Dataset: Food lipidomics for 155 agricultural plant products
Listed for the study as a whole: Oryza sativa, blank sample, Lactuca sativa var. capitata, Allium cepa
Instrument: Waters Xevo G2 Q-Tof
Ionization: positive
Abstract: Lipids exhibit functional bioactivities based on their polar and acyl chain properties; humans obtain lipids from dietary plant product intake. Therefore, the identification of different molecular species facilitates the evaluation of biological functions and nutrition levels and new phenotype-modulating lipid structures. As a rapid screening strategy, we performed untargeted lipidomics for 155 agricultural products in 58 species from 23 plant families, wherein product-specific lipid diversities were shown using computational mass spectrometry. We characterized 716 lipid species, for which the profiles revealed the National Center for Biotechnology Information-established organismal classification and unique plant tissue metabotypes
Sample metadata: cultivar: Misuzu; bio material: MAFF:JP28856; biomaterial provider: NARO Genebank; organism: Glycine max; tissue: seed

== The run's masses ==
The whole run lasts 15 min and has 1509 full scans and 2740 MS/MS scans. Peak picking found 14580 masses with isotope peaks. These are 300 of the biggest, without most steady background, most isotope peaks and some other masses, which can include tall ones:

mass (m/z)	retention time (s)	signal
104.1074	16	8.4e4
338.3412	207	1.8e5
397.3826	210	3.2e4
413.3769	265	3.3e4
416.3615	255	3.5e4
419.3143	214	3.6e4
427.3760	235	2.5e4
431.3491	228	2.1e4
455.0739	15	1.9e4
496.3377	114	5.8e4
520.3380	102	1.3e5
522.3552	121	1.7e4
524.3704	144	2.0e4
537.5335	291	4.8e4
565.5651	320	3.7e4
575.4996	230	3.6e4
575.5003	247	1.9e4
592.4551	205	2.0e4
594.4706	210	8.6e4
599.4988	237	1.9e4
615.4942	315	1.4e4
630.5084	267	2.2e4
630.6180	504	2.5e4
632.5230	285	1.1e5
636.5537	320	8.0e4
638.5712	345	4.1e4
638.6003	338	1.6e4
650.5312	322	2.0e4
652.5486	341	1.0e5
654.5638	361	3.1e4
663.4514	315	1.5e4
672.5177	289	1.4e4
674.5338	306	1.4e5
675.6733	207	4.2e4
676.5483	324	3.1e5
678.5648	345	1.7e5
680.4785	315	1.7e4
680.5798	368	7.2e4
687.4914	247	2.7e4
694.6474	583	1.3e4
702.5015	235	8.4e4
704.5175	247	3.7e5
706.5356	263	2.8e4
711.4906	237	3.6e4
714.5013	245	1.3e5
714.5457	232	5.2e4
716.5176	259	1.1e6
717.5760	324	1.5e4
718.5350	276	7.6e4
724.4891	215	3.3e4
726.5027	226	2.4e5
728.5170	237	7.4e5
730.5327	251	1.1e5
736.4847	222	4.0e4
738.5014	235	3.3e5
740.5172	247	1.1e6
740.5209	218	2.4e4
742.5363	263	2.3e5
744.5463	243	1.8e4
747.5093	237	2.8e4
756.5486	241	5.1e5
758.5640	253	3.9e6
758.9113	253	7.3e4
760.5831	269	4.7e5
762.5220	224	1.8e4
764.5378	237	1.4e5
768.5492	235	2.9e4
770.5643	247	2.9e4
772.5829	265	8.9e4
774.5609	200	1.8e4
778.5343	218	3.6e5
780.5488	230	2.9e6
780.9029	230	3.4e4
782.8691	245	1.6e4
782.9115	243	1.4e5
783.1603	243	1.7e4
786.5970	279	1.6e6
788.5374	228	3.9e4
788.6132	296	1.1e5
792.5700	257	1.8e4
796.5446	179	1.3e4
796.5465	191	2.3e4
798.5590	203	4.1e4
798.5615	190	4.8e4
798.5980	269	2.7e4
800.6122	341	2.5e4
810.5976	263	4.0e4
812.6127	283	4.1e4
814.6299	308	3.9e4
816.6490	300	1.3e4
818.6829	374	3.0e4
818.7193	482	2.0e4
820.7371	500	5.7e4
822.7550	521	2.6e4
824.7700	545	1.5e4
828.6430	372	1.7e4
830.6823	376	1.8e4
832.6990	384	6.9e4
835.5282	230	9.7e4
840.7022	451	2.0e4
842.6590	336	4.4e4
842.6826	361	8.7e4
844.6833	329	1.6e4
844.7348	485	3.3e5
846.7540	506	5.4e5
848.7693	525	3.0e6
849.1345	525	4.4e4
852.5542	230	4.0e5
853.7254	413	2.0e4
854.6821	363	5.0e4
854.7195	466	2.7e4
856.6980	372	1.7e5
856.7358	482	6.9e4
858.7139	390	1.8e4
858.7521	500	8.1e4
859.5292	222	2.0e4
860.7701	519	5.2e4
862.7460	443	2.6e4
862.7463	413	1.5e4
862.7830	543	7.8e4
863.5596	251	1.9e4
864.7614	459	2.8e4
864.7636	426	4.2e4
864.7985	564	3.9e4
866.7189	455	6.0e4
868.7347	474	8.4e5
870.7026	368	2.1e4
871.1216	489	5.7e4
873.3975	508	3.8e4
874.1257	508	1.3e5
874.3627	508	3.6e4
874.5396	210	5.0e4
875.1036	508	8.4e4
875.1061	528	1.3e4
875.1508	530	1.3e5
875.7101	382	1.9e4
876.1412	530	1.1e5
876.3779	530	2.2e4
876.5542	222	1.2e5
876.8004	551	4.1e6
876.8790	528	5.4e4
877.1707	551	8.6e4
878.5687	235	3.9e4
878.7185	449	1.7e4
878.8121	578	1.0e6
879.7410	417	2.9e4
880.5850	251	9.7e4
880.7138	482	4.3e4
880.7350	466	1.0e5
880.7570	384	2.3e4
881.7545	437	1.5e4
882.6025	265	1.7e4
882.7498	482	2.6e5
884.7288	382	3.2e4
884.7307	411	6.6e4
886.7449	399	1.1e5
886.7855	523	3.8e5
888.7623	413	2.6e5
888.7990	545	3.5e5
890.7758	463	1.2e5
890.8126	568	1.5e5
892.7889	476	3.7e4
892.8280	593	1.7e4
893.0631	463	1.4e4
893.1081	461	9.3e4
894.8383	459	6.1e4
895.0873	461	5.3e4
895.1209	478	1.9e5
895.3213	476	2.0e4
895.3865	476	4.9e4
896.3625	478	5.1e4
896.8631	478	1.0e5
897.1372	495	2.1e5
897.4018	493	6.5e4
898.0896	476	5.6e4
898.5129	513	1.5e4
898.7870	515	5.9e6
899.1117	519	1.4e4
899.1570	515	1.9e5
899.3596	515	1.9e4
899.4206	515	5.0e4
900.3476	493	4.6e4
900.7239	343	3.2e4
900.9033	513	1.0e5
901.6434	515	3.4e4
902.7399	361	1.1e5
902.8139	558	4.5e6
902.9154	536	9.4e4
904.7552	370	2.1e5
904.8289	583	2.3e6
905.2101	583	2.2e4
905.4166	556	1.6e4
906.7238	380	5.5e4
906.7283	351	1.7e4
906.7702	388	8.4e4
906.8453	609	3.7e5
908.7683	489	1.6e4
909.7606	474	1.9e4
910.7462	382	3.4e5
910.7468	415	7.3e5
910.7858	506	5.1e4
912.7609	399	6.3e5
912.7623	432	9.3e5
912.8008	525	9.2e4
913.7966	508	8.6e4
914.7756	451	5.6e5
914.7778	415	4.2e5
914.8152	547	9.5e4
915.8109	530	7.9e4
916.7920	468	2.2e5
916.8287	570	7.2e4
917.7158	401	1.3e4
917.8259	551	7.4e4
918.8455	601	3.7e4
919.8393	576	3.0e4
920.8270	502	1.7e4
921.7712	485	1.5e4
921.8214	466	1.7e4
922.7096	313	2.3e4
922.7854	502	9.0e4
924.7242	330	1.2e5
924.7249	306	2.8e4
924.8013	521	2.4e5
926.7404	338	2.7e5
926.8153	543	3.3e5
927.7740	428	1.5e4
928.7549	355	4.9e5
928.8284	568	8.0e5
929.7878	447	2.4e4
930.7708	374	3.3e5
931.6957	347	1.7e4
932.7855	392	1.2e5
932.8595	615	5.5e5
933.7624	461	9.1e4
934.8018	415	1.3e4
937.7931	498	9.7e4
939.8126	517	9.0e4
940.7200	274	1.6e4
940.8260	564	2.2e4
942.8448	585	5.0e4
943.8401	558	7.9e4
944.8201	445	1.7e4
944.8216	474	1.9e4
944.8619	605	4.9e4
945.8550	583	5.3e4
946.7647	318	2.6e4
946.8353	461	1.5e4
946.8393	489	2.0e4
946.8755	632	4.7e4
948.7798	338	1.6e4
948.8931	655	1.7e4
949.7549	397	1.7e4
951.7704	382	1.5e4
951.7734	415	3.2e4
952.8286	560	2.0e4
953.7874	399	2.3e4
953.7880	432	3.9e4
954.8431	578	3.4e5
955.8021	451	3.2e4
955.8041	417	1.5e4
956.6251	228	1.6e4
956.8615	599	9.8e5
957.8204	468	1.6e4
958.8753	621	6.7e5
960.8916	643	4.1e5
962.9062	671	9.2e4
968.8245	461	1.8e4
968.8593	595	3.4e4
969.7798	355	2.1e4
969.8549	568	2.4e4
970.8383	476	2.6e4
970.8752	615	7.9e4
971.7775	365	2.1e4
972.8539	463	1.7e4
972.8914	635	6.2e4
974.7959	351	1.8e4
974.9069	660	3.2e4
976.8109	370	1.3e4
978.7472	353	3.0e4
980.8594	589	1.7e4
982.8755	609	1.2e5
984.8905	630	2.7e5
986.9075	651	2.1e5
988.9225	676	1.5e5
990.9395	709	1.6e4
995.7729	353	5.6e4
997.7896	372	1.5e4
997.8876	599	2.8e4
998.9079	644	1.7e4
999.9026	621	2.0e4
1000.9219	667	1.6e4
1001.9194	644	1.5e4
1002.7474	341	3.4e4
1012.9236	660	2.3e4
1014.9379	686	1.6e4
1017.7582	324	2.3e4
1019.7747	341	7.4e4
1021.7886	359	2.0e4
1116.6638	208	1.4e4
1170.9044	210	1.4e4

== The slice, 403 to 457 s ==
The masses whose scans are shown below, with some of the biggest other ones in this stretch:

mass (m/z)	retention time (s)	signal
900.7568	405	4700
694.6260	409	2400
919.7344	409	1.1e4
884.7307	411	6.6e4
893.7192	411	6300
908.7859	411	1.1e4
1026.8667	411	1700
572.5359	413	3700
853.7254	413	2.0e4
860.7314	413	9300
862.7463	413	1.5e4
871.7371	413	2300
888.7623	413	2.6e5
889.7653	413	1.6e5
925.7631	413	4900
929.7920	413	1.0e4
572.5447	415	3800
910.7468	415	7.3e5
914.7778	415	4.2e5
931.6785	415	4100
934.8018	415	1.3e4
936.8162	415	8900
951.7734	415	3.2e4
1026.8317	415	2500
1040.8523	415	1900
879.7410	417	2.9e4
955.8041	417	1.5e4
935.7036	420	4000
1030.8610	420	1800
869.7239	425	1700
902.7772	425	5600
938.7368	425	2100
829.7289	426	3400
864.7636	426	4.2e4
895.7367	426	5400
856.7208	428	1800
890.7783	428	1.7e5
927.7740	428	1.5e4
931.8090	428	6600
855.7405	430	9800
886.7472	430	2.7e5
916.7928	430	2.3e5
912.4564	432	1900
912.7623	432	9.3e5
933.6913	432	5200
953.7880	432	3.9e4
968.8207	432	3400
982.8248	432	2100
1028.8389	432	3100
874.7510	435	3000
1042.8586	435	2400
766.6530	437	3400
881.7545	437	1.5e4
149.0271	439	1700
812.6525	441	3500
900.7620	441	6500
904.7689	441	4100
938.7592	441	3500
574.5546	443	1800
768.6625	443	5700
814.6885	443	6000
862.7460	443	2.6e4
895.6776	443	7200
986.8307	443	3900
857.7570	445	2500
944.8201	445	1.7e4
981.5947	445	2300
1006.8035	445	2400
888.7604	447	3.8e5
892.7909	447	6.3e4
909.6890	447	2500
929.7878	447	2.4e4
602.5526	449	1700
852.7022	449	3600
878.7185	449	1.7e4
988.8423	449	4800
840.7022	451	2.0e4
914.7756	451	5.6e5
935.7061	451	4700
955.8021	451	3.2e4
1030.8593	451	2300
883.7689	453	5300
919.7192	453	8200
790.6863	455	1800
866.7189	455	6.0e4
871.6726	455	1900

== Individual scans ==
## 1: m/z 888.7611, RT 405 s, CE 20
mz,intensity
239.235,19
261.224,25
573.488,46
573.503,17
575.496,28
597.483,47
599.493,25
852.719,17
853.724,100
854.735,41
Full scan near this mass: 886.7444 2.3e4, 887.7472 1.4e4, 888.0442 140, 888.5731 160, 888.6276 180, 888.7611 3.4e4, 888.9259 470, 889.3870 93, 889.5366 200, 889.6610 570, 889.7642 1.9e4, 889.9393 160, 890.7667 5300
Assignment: Ion formula C55H102NO7+; adduct and structure open. Class: Glycerolipids.
Peak formulas, by exact mass:
  853.724: C55H97O6+ loss of H2O + NH3
  573.488: C37H65O4+

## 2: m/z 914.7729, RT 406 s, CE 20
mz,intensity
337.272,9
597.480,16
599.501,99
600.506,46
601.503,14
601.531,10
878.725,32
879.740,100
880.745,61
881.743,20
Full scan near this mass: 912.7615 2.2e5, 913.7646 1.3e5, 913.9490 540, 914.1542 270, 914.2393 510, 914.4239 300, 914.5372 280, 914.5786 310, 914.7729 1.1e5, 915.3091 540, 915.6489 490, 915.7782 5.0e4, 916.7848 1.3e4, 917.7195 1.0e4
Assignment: Ion formula C57H104NO7+; adduct and structure open. Class: Glycerolipids.
Peak formulas, by exact mass:
  880.745: C56H98NO6+
  879.740: C57H99O6+ loss of H2O + NH3
  599.501: C39H67O4+
  337.272: C21H37O3+

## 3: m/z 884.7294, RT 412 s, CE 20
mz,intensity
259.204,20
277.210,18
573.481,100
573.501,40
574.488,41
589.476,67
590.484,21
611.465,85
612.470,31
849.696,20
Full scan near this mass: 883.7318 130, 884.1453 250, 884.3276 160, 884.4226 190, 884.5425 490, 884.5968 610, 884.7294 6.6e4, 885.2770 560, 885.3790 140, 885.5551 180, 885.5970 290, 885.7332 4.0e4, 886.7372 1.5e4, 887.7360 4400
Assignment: Ion formula C55H98NO7+; adduct and structure open. Class: Glycerolipids.
Peak formulas, by exact mass:
  849.696: C55H93O6+ loss of H2O + NH3
  611.465: C39H63O5+
  574.488: C36H64NO4+

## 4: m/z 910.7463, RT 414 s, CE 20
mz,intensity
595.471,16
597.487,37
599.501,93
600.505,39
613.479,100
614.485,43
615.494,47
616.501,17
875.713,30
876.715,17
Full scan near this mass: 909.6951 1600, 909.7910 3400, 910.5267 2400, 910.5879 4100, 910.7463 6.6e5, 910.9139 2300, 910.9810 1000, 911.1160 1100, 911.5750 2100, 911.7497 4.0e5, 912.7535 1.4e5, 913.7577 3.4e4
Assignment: Ion formula C57H100NO7+; adduct and structure open. Class: Glycerolipids.
Peak formulas, by exact mass:
  876.715: C56H94NO6+
  875.713: C57H95O6+ loss of H2O + NH3
  613.479: C39H65O5+
  599.501: C39H67O4+
  597.487: C39H65O4+
  595.471: C39H63O4+

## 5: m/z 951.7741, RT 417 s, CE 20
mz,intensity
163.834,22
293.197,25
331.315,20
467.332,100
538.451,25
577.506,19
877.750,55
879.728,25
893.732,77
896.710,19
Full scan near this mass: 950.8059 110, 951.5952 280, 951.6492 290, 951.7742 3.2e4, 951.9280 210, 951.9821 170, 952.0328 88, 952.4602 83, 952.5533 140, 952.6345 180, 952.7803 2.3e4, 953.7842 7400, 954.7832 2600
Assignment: Ion formula C59H103N2O7+; adduct and structure open. Another ion of the same compound would help confirm this.
Peak formulas, by exact mass:
  893.732: C56H97N2O6+ loss of C3H6O
  293.197: C14H29O6+

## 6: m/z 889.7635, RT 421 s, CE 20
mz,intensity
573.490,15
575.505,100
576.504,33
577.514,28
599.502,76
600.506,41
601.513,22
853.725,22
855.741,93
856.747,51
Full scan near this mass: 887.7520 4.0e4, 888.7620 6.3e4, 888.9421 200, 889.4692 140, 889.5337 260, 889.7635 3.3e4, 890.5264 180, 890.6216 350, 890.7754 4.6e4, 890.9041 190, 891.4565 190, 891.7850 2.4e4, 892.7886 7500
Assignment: Tentative composition C55H102NO7+. Class: Glycerolipids. What was isolated is the M+1 isotope of that ion.

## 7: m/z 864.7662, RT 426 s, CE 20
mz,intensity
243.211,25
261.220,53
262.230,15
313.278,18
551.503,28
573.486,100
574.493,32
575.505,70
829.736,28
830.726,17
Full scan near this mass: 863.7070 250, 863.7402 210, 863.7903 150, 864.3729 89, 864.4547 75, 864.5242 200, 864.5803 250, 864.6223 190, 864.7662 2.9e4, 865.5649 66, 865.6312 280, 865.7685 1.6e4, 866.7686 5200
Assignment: Tentative: TG 50:2;O (C53H98O7, [M+NH4]+). Compound class: triacylglycerol.
Peak formulas, by exact mass:
  830.726: C52H96NO6+
  575.505: C37H67O4+
  551.503: C35H67O4+
  261.220: C18H29O+
  243.211: C18H27+

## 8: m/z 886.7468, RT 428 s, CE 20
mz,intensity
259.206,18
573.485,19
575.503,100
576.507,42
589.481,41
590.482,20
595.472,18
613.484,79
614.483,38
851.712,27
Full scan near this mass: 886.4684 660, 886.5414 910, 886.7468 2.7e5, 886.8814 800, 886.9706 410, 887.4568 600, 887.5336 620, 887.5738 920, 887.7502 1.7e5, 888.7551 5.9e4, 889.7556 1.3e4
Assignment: Ion formula C55H100NO7+; adduct and structure open. Class: Glycerolipids.
Peak formulas, by exact mass:
  851.712: C55H95O6+ loss of H2O + NH3
  614.483: C38H64NO5+
  613.484: C39H65O5+
  589.481: C37H65O5+
  575.503: C37H67O4+
  573.485: C37H65O4+
  259.206: C18H27O+

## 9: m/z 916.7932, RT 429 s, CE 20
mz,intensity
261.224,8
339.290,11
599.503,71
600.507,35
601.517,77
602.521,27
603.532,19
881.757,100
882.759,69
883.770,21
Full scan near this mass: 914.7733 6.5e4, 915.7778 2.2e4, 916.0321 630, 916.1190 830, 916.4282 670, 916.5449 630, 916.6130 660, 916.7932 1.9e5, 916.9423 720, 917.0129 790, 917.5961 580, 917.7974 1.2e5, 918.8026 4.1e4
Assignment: Ion formula C57H106NO7+; adduct and structure open. Class: Glycerolipids.
Peak formulas, by exact mass:
  882.759: C56H100NO6+
  881.757: C57H101O6+ loss of H2O + NH3
  603.532: C39H71O4+
  601.517: C39H69O4+
  599.503: C39H67O4+
  339.290: C21H39O3+

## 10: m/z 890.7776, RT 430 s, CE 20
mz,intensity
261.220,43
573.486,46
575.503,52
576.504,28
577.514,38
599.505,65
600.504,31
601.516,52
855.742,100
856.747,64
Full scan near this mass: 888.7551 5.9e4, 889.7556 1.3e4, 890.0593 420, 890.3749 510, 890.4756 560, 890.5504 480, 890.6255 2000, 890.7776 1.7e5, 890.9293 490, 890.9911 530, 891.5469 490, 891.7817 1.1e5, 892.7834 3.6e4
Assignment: Ion formula C55H104NO7+; adduct and structure open. Class: Glycerolipids.
Peak formulas, by exact mass:
  856.747: C54H98NO6+
  855.742: C55H99O6+ loss of H2O + NH3
  601.516: C39H69O4+
  576.504: C36H66NO4+
  575.503: C37H67O4+
  573.486: C37H65O4+
  261.220: C18H29O+

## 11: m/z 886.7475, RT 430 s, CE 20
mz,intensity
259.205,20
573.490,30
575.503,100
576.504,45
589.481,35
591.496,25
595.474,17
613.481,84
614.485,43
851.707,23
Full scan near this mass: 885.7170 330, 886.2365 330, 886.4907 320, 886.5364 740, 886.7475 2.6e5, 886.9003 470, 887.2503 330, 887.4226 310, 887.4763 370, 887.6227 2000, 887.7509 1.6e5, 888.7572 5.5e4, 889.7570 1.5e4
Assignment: Ion formula C55H100NO7+; adduct and structure open. Class: Glycerolipids.
Peak formulas, by exact mass:
  851.707: C55H95O6+ loss of H2O + NH3
  613.481: C39H65O5+
  591.496: C37H67O5+
  589.481: C37H65O5+
  575.503: C37H67O4+
  573.490: C37H65O4+
  259.205: C18H27O+

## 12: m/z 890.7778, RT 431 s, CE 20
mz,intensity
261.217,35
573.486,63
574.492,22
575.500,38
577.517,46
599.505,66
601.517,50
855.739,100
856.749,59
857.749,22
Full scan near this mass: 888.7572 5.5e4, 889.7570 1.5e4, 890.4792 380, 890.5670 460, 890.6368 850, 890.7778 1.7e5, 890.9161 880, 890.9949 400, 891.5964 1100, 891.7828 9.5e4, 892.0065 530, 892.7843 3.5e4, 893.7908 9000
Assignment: Ion formula C55H104NO7+; adduct and structure open. Class: Glycerolipids.
Peak formulas, by exact mass:
  855.739: C55H99O6+ loss of H2O + NH3
  601.517: C39H69O4+
  577.517: C37H69O4+
  575.500: C37H67O4+
  573.486: C37H65O4+

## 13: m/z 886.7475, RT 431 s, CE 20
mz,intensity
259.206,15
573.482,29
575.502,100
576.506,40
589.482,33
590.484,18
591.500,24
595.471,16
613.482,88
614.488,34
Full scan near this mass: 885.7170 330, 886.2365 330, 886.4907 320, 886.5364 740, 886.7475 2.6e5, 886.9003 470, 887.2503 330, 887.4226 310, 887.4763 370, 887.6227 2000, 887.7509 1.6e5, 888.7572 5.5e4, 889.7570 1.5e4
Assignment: C55H100NO7+; most likely C55H96O7 as [M+NH4]+. No structure assigned. Class: Glycerolipids.
Peak formulas, by exact mass:
  613.482: C39H65O5+
  591.500: C37H67O5+
  589.482: C37H65O5+
  575.502: C37H67O4+
  259.206: C18H27O+

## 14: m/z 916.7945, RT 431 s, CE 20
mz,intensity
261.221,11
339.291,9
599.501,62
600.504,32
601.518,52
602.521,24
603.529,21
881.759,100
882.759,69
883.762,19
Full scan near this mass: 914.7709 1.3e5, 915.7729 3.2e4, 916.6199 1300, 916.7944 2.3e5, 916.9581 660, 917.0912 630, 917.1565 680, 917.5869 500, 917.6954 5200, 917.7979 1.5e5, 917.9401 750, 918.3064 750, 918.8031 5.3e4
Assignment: Ion formula C57H106NO7+; adduct and structure open. Class: Glycerolipids.
Peak formulas, by exact mass:
  882.759: C56H100NO6+
  881.759: C57H101O6+ loss of H2O + NH3
  601.518: C39H69O4+
  600.504: C38H66NO4+
  599.501: C39H67O4+
  339.291: C21H39O3+
  261.221: C18H29O+

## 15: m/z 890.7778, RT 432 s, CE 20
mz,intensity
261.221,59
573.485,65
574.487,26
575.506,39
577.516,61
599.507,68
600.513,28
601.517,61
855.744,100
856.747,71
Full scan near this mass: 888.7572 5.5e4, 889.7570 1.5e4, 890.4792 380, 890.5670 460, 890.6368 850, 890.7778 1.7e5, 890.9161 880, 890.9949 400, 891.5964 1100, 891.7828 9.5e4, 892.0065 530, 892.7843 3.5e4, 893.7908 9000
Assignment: Ion formula C55H104NO7+; adduct and structure open. Class: Glycerolipids.
Peak formulas, by exact mass:
  856.747: C54H98NO6+
  855.744: C55H99O6+ loss of H2O + NH3
  601.517: C39H69O4+
  577.516: C37H69O4+
  575.506: C37H67O4+
  573.485: C37H65O4+
  261.221: C18H29O+

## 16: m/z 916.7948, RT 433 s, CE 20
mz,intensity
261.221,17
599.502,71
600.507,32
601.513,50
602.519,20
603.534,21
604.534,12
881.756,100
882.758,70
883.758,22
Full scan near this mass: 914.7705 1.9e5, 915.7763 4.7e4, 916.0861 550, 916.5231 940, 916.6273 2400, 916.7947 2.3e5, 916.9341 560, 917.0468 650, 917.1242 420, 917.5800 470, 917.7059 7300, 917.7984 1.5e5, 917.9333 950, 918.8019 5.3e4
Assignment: Ion formula C57H106NO7+; adduct and structure open. Class: Glycerolipids.
Peak formulas, by exact mass:
  882.758: C56H100NO6+
  881.756: C57H101O6+ loss of H2O + NH3
  604.534: C38H70NO4+
  603.534: C39H71O4+
  599.502: C39H67O4+
  261.221: C18H29O+

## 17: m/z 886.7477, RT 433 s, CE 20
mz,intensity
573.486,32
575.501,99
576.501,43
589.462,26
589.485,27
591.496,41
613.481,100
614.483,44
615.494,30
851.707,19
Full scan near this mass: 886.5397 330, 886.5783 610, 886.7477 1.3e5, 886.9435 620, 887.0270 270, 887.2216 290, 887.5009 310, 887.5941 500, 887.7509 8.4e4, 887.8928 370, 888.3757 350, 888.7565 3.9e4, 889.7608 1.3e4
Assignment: Ion formula C55H100NO7+; adduct and structure open. Class: Glycerolipids.
Peak formulas, by exact mass:
  613.481: C39H65O5+
  591.496: C37H67O5+
  589.485: C37H65O5+
  576.501: C36H66NO4+
  575.501: C37H67O4+
  573.486: C37H65O4+

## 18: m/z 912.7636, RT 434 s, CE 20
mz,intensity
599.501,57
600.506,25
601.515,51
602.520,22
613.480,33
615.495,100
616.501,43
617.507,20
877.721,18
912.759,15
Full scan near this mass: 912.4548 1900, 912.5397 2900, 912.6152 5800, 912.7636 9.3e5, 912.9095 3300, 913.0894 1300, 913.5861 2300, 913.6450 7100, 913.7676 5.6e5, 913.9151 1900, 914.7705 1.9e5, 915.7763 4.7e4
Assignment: Ion formula C57H102NO7+; adduct and structure open. Class: Glycerolipids.
Peak formulas, by exact mass:
  912.759: C57H102NO7+ precursor
  615.495: C39H67O5+
  613.480: C39H65O5+
  599.501: C39H67O4+

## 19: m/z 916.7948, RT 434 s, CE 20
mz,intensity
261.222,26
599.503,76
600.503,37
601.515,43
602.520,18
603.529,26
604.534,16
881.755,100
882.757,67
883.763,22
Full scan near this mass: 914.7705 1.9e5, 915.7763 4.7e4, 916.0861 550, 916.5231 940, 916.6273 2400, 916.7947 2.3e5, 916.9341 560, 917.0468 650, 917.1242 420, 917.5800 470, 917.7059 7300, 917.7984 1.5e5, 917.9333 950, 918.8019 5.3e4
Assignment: Ion formula C57H106NO7+; adduct and structure open. Class: Glycerolipids.
Peak formulas, by exact mass:
  882.757: C56H100NO6+
  881.755: C57H101O6+ loss of H2O + NH3
  604.534: C38H70NO4+
  600.503: C38H66NO4+
  599.503: C39H67O4+
  261.222: C18H29O+

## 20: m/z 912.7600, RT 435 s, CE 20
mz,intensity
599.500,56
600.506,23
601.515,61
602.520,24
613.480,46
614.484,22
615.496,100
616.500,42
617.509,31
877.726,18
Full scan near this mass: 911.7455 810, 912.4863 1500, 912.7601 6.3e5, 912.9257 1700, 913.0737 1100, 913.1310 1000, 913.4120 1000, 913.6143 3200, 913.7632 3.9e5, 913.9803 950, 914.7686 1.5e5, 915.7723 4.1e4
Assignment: Ion formula C57H102NO7+; adduct and structure open. Class: Glycerolipids.
Peak formulas, by exact mass:
  877.726: C57H97O6+ loss of H2O + NH3
  615.496: C39H67O5+
  613.480: C39H65O5+
  599.500: C39H67O4+

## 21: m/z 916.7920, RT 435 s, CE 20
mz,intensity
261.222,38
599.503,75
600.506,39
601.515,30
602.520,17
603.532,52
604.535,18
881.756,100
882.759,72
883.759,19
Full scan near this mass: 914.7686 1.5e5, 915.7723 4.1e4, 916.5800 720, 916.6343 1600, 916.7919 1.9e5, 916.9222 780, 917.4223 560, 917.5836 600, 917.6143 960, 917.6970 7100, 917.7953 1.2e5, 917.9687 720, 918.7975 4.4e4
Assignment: Ion formula C57H106NO7+; adduct and structure open. Class: Glycerolipids.
Peak formulas, by exact mass:
  882.759: C56H100NO6+
  881.756: C57H101O6+ loss of H2O + NH3
  603.532: C39H71O4+
  602.520: C38H68NO4+
  599.503: C39H67O4+
  261.222: C18H29O+

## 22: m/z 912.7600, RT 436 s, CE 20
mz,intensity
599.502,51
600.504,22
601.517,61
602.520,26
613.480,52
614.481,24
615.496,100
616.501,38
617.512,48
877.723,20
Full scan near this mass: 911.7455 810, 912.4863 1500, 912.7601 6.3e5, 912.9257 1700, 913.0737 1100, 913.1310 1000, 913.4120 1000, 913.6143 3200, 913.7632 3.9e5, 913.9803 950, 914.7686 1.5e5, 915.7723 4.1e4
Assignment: Ion formula C57H102NO7+; adduct and structure open. Class: Glycerolipids.
Peak formulas, by exact mass:
  877.723: C57H97O6+ loss of H2O + NH3
  617.512: C39H69O5+
  615.496: C39H67O5+
  613.480: C39H65O5+
  601.517: C39H69O4+
  599.502: C39H67O4+

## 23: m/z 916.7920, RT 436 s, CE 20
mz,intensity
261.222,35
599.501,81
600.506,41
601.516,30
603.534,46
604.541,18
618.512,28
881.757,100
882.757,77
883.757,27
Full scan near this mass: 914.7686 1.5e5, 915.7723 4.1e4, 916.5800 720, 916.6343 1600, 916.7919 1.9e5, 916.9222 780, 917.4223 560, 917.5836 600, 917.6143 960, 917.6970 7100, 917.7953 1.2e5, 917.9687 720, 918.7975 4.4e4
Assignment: Ion formula C57H106NO7+; adduct and structure open. Class: Glycerolipids.
Peak formulas, by exact mass:
  882.757: C56H100NO6+
  881.757: C57H101O6+ loss of H2O + NH3
  618.512: C38H68NO5+
  603.534: C39H71O4+
  601.516: C39H69O4+
  599.501: C39H67O4+
  261.222: C18H29O+

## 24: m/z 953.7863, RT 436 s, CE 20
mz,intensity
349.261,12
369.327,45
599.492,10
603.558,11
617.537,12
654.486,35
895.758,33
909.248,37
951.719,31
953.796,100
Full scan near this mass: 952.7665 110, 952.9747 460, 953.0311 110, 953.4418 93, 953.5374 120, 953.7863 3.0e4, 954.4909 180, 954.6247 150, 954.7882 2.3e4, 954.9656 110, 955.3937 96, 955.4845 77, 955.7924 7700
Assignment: Tentative composition C59H105N2O7+. Another ion of the same compound would help confirm this.
Peak formulas, by exact mass:
  953.796: C59H105N2O7+ precursor
  895.758: C56H99N2O6+ loss of C3H6O
  599.492: C35H67O7+
  369.327: C25H41N2+
  349.261: C18H37O6+

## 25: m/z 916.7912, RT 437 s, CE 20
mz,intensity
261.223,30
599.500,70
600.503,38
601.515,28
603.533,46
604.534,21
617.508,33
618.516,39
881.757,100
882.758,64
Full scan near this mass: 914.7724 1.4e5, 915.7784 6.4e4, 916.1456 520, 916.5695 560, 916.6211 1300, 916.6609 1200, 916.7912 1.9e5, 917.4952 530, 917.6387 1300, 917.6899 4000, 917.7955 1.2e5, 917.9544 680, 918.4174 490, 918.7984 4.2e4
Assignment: Ion formula C57H106NO7+; adduct and structure open. Class: Glycerolipids.
Peak formulas, by exact mass:
  882.758: C56H100NO6+
  881.757: C57H101O6+ loss of H2O + NH3
  603.533: C39H71O4+
  600.503: C38H66NO4+
  599.500: C39H67O4+
  261.223: C18H29O+

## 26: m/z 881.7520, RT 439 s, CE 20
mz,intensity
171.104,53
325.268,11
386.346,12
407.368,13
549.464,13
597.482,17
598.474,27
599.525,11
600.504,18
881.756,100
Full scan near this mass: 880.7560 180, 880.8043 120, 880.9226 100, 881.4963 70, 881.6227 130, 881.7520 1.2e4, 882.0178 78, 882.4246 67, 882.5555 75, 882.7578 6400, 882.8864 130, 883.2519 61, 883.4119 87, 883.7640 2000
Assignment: Tentative composition C57H101O6+. This scan alone may not settle the call.

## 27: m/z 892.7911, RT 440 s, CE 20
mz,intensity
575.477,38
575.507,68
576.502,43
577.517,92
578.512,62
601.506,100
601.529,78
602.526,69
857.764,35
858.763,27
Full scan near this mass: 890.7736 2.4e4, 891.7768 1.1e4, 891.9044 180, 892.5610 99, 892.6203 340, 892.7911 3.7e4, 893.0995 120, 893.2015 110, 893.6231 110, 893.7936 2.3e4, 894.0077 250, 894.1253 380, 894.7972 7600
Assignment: Ion formula C55H106NO7+; adduct and structure open. Class: Glycerolipids.
Peak formulas, by exact mass:
  858.763: C54H100NO6+
  857.764: C55H101O6+ loss of H2O + NH3
  601.506: C35H69O7+
  578.512: C36H68NO4+
  577.517: C37H69O4+
  576.502: C36H66NO4+
  575.507: C37H67O4+

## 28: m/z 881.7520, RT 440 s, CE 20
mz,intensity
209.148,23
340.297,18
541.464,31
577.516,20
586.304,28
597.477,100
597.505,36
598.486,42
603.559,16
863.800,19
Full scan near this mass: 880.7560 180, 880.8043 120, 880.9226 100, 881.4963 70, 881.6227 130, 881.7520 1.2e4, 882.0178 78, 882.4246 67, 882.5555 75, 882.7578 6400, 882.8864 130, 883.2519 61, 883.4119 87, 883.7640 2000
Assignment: Tentative composition C57H101O6+. This scan alone may not settle the call.

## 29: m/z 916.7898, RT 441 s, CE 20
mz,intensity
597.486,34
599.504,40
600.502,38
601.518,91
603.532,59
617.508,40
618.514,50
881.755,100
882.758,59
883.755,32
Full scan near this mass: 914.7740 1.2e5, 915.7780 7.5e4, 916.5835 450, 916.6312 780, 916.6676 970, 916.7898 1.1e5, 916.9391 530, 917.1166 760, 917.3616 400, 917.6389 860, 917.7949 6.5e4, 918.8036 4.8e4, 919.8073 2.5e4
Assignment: Ion formula C57H106NO7+; adduct and structure open. Class: Glycerolipids.
Peak formulas, by exact mass:
  882.758: C56H100NO6+
  881.755: C57H101O6+ loss of H2O + NH3
  618.514: C38H68NO5+
  603.532: C39H71O4+
  601.518: C39H69O4+
  600.502: C38H66NO4+
  599.504: C39H67O4+

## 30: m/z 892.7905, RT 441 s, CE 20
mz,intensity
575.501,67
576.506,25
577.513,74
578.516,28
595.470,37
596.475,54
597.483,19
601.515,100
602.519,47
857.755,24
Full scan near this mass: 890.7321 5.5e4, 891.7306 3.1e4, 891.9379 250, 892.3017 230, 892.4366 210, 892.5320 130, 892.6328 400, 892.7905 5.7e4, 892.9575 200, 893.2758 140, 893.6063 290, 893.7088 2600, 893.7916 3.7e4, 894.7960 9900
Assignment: Tentative composition C55H106NO7+. This scan alone may not settle the call. Some main peaks are unassigned, so the spectrum may be mixed.

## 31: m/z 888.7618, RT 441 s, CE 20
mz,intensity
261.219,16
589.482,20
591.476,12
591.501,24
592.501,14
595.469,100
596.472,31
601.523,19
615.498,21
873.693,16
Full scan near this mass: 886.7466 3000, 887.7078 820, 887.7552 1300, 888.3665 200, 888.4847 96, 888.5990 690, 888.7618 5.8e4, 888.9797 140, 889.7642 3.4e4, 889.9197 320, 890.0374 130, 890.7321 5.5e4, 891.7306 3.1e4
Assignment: Ion formula C55H102NO7+; adduct and structure open. This scan alone may not settle the call. Some main peaks are unassigned, so the spectrum may be mixed.

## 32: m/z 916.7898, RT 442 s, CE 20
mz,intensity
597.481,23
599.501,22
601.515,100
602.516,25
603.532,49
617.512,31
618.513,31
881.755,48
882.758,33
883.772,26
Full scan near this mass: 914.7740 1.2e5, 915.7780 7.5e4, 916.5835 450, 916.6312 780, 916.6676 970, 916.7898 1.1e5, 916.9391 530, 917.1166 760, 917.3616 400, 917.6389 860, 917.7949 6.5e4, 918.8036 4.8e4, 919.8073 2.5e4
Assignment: Ion formula C57H106NO7+; adduct and structure open. Class: Glycerolipids.
Peak formulas, by exact mass:
  882.758: C56H100NO6+
  881.755: C57H101O6+ loss of H2O + NH3
  618.513: C38H68NO5+
  617.512: C39H69O5+
  603.532: C39H71O4+
  599.501: C39H67O4+

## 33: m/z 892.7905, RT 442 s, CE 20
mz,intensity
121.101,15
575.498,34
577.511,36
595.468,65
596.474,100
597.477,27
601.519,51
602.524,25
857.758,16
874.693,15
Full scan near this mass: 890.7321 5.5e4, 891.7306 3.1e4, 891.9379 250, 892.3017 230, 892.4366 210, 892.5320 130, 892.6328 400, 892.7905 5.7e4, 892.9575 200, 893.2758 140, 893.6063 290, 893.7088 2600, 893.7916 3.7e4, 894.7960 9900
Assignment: Ion formula C55H106NO7+; adduct and structure open. Some main peaks are unassigned, so the spectrum may be mixed.

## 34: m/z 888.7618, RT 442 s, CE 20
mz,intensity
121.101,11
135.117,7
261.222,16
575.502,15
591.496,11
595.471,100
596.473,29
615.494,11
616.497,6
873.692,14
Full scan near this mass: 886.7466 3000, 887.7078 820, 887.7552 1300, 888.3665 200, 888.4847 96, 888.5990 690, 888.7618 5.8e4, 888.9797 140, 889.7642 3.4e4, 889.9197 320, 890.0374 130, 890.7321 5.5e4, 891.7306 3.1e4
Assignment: Ion formula C55H102NO7+; adduct and structure open. This scan alone may not settle the call. Some main peaks are unassigned, so the spectrum may be mixed.

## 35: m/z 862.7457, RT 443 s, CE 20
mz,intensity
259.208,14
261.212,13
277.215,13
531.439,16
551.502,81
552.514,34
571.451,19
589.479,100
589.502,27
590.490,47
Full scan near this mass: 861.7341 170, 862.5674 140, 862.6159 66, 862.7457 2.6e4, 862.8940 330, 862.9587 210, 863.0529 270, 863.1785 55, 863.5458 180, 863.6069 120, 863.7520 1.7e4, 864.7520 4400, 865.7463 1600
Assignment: Ion formula C53H100NO7+; adduct and structure open. Class: Glycerolipids.
Peak formulas, by exact mass:
  589.502: C34H69O7+
  551.502: C35H67O4+
  531.439: C34H59O4+
  277.215: C18H29O2+
  259.208: C18H27O+

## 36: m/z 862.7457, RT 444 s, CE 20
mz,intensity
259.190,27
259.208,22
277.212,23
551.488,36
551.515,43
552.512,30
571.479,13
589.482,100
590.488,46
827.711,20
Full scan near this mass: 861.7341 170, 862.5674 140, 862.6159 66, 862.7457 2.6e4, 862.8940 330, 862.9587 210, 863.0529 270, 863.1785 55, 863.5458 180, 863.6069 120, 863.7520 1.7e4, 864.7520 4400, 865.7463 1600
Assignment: Tentative composition C53H100NO7+.
Peak formulas, by exact mass:
  827.711: C53H95O6+ loss of H2O + NH3
  589.482: C37H65O5+
  259.208: C18H27O+
  259.190: C14H27O4+

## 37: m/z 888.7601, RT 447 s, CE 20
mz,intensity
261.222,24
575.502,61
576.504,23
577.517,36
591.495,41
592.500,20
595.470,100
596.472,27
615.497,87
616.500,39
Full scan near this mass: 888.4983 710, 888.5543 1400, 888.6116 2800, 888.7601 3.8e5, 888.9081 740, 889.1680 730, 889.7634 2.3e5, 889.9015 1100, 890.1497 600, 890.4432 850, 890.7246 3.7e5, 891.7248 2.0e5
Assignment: Ion formula C55H102NO7+; adduct and structure open. Class: Glycerolipids.
Peak formulas, by exact mass:
  615.497: C39H67O5+
  577.517: C37H69O4+
  575.502: C37H67O4+
  261.222: C18H29O+

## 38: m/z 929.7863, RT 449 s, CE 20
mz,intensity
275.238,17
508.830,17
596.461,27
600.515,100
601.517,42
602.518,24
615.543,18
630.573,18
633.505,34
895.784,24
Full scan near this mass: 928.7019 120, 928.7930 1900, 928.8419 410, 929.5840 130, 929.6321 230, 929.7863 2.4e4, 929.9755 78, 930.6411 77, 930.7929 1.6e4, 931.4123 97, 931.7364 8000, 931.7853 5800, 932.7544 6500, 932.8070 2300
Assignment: Tentative composition C57H105N2O7+. Another ion of the same compound would help confirm this.
Peak formulas, by exact mass:
  275.238: C19H31O+

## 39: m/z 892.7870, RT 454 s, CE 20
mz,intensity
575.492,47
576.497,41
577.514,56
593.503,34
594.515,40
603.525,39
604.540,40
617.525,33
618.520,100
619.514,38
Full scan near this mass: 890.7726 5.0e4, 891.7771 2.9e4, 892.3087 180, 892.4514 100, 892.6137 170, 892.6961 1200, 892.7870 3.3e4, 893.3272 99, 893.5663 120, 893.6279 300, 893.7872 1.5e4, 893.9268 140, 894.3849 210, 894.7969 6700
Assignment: Ion formula C55H104NO7+; adduct and structure open. Class: Glycerolipids. What was isolated is the M+2 isotope of that ion.

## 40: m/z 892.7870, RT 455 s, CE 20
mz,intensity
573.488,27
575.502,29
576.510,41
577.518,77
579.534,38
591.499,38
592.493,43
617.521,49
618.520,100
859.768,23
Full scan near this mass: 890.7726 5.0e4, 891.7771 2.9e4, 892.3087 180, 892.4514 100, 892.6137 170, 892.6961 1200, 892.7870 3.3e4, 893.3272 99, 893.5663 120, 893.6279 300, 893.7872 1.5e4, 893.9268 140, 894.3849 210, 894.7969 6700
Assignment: Ion formula C55H104NO7+; adduct and structure open. Class: Glycerolipids. What was isolated is the M+2 isotope of that ion.

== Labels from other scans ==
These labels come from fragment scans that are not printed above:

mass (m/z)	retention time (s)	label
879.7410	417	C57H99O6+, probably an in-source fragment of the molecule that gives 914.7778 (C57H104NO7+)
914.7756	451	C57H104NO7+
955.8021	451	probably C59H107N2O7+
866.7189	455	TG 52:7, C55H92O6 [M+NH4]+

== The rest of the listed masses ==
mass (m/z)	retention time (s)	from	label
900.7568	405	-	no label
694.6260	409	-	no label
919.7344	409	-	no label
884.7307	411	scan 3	C55H98NO7+
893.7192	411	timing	probably [M+Na]+ of the molecule that gives 888.7623 (C55H98O7)
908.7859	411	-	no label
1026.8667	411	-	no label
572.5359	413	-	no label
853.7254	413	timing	probably [M+H-H2O]+ of the molecule that gives 888.7623 (C55H98O7)
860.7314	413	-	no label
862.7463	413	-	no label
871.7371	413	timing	probably [M+H]+ of the molecule that gives 888.7623 (C55H98O7)
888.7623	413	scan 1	C55H102NO7+, which with 871.7371, 893.7192 and 853.7254 fits [M+NH4]+ of C55H98O7
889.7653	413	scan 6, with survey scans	probably an isotope peak of 888.7623
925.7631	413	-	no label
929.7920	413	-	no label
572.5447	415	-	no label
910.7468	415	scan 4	C57H100NO7+
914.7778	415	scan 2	C57H104NO7+
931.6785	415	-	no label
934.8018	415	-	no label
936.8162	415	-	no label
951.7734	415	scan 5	probably C59H103N2O7+
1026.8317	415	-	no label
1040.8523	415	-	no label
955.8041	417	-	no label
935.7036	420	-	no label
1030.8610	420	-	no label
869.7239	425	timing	probably [M+Na]+ of the molecule that gives 864.7636 (tentatively TG 50:2;O or an isomer)
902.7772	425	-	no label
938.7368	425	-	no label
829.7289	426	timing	probably [M+H-H2O]+ of the molecule that gives 864.7636 (tentatively TG 50:2;O or an isomer)
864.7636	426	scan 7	tentatively TG 50:2;O or an isomer, C53H98O7 [M+NH4]+
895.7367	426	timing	probably [M+Na]+ of the molecule that gives 890.7783 (C55H100O7)
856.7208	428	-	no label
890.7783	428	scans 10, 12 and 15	C55H104NO7+, which with 895.7367 and 855.7405 fits [M+NH4]+ of C55H100O7
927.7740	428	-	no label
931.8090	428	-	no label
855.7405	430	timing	probably [M+H-H2O]+ of the molecule that gives 890.7783 (C55H100O7)
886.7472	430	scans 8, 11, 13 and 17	probably C55H96O7 [M+NH4]+
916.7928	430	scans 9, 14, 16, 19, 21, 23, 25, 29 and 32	C57H106NO7+
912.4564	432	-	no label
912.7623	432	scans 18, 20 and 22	C57H102NO7+
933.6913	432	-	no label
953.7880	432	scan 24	tentatively C59H105N2O7+
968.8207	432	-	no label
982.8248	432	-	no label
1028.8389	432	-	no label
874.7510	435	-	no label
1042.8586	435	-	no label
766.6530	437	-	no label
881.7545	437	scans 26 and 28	tentatively C57H101O6+
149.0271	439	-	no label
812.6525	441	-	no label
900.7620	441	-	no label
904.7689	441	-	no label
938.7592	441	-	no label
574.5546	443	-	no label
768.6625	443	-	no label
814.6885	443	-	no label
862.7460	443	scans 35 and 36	C53H100NO7+
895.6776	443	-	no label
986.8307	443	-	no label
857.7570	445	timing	probably an in-source fragment of the molecule that gives 892.7909 (C55H106NO7+)
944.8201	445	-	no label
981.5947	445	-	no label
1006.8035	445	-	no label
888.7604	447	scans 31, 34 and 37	probably C55H102NO7+ (the spectrum may be mixed)
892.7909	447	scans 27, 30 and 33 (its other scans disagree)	C55H106NO7+
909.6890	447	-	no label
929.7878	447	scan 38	tentatively C57H105N2O7+
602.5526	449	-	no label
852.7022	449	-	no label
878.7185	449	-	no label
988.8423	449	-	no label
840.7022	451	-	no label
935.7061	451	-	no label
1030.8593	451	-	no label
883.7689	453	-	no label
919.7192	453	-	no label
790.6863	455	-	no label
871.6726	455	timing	probably [M+Na]+ of the molecule that gives 866.7189 (TG 52:7)

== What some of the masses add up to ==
- At 413 s, 4 masses probably come from one molecule, C55H98O7: 888.7623 [M+NH4]+, 871.7371 [M+H]+, 893.7192 [M+Na]+ and 853.7254 [M+H-H2O]+.
- At 426 s, 3 masses probably come from one molecule, tentatively TG 50:2;O or an isomer (C53H98O7): 864.7636 [M+NH4]+, 869.7239 [M+Na]+ and 829.7289 [M+H-H2O]+.
- At 428 s, 3 masses probably come from one molecule, C55H100O7: 890.7783 [M+NH4]+, 895.7367 [M+Na]+ and 855.7405 [M+H-H2O]+.
- At 455 s, 2 masses probably come from one molecule, TG 52:7 (C55H92O6): 866.7189 [M+NH4]+ and 871.6726 [M+Na]+.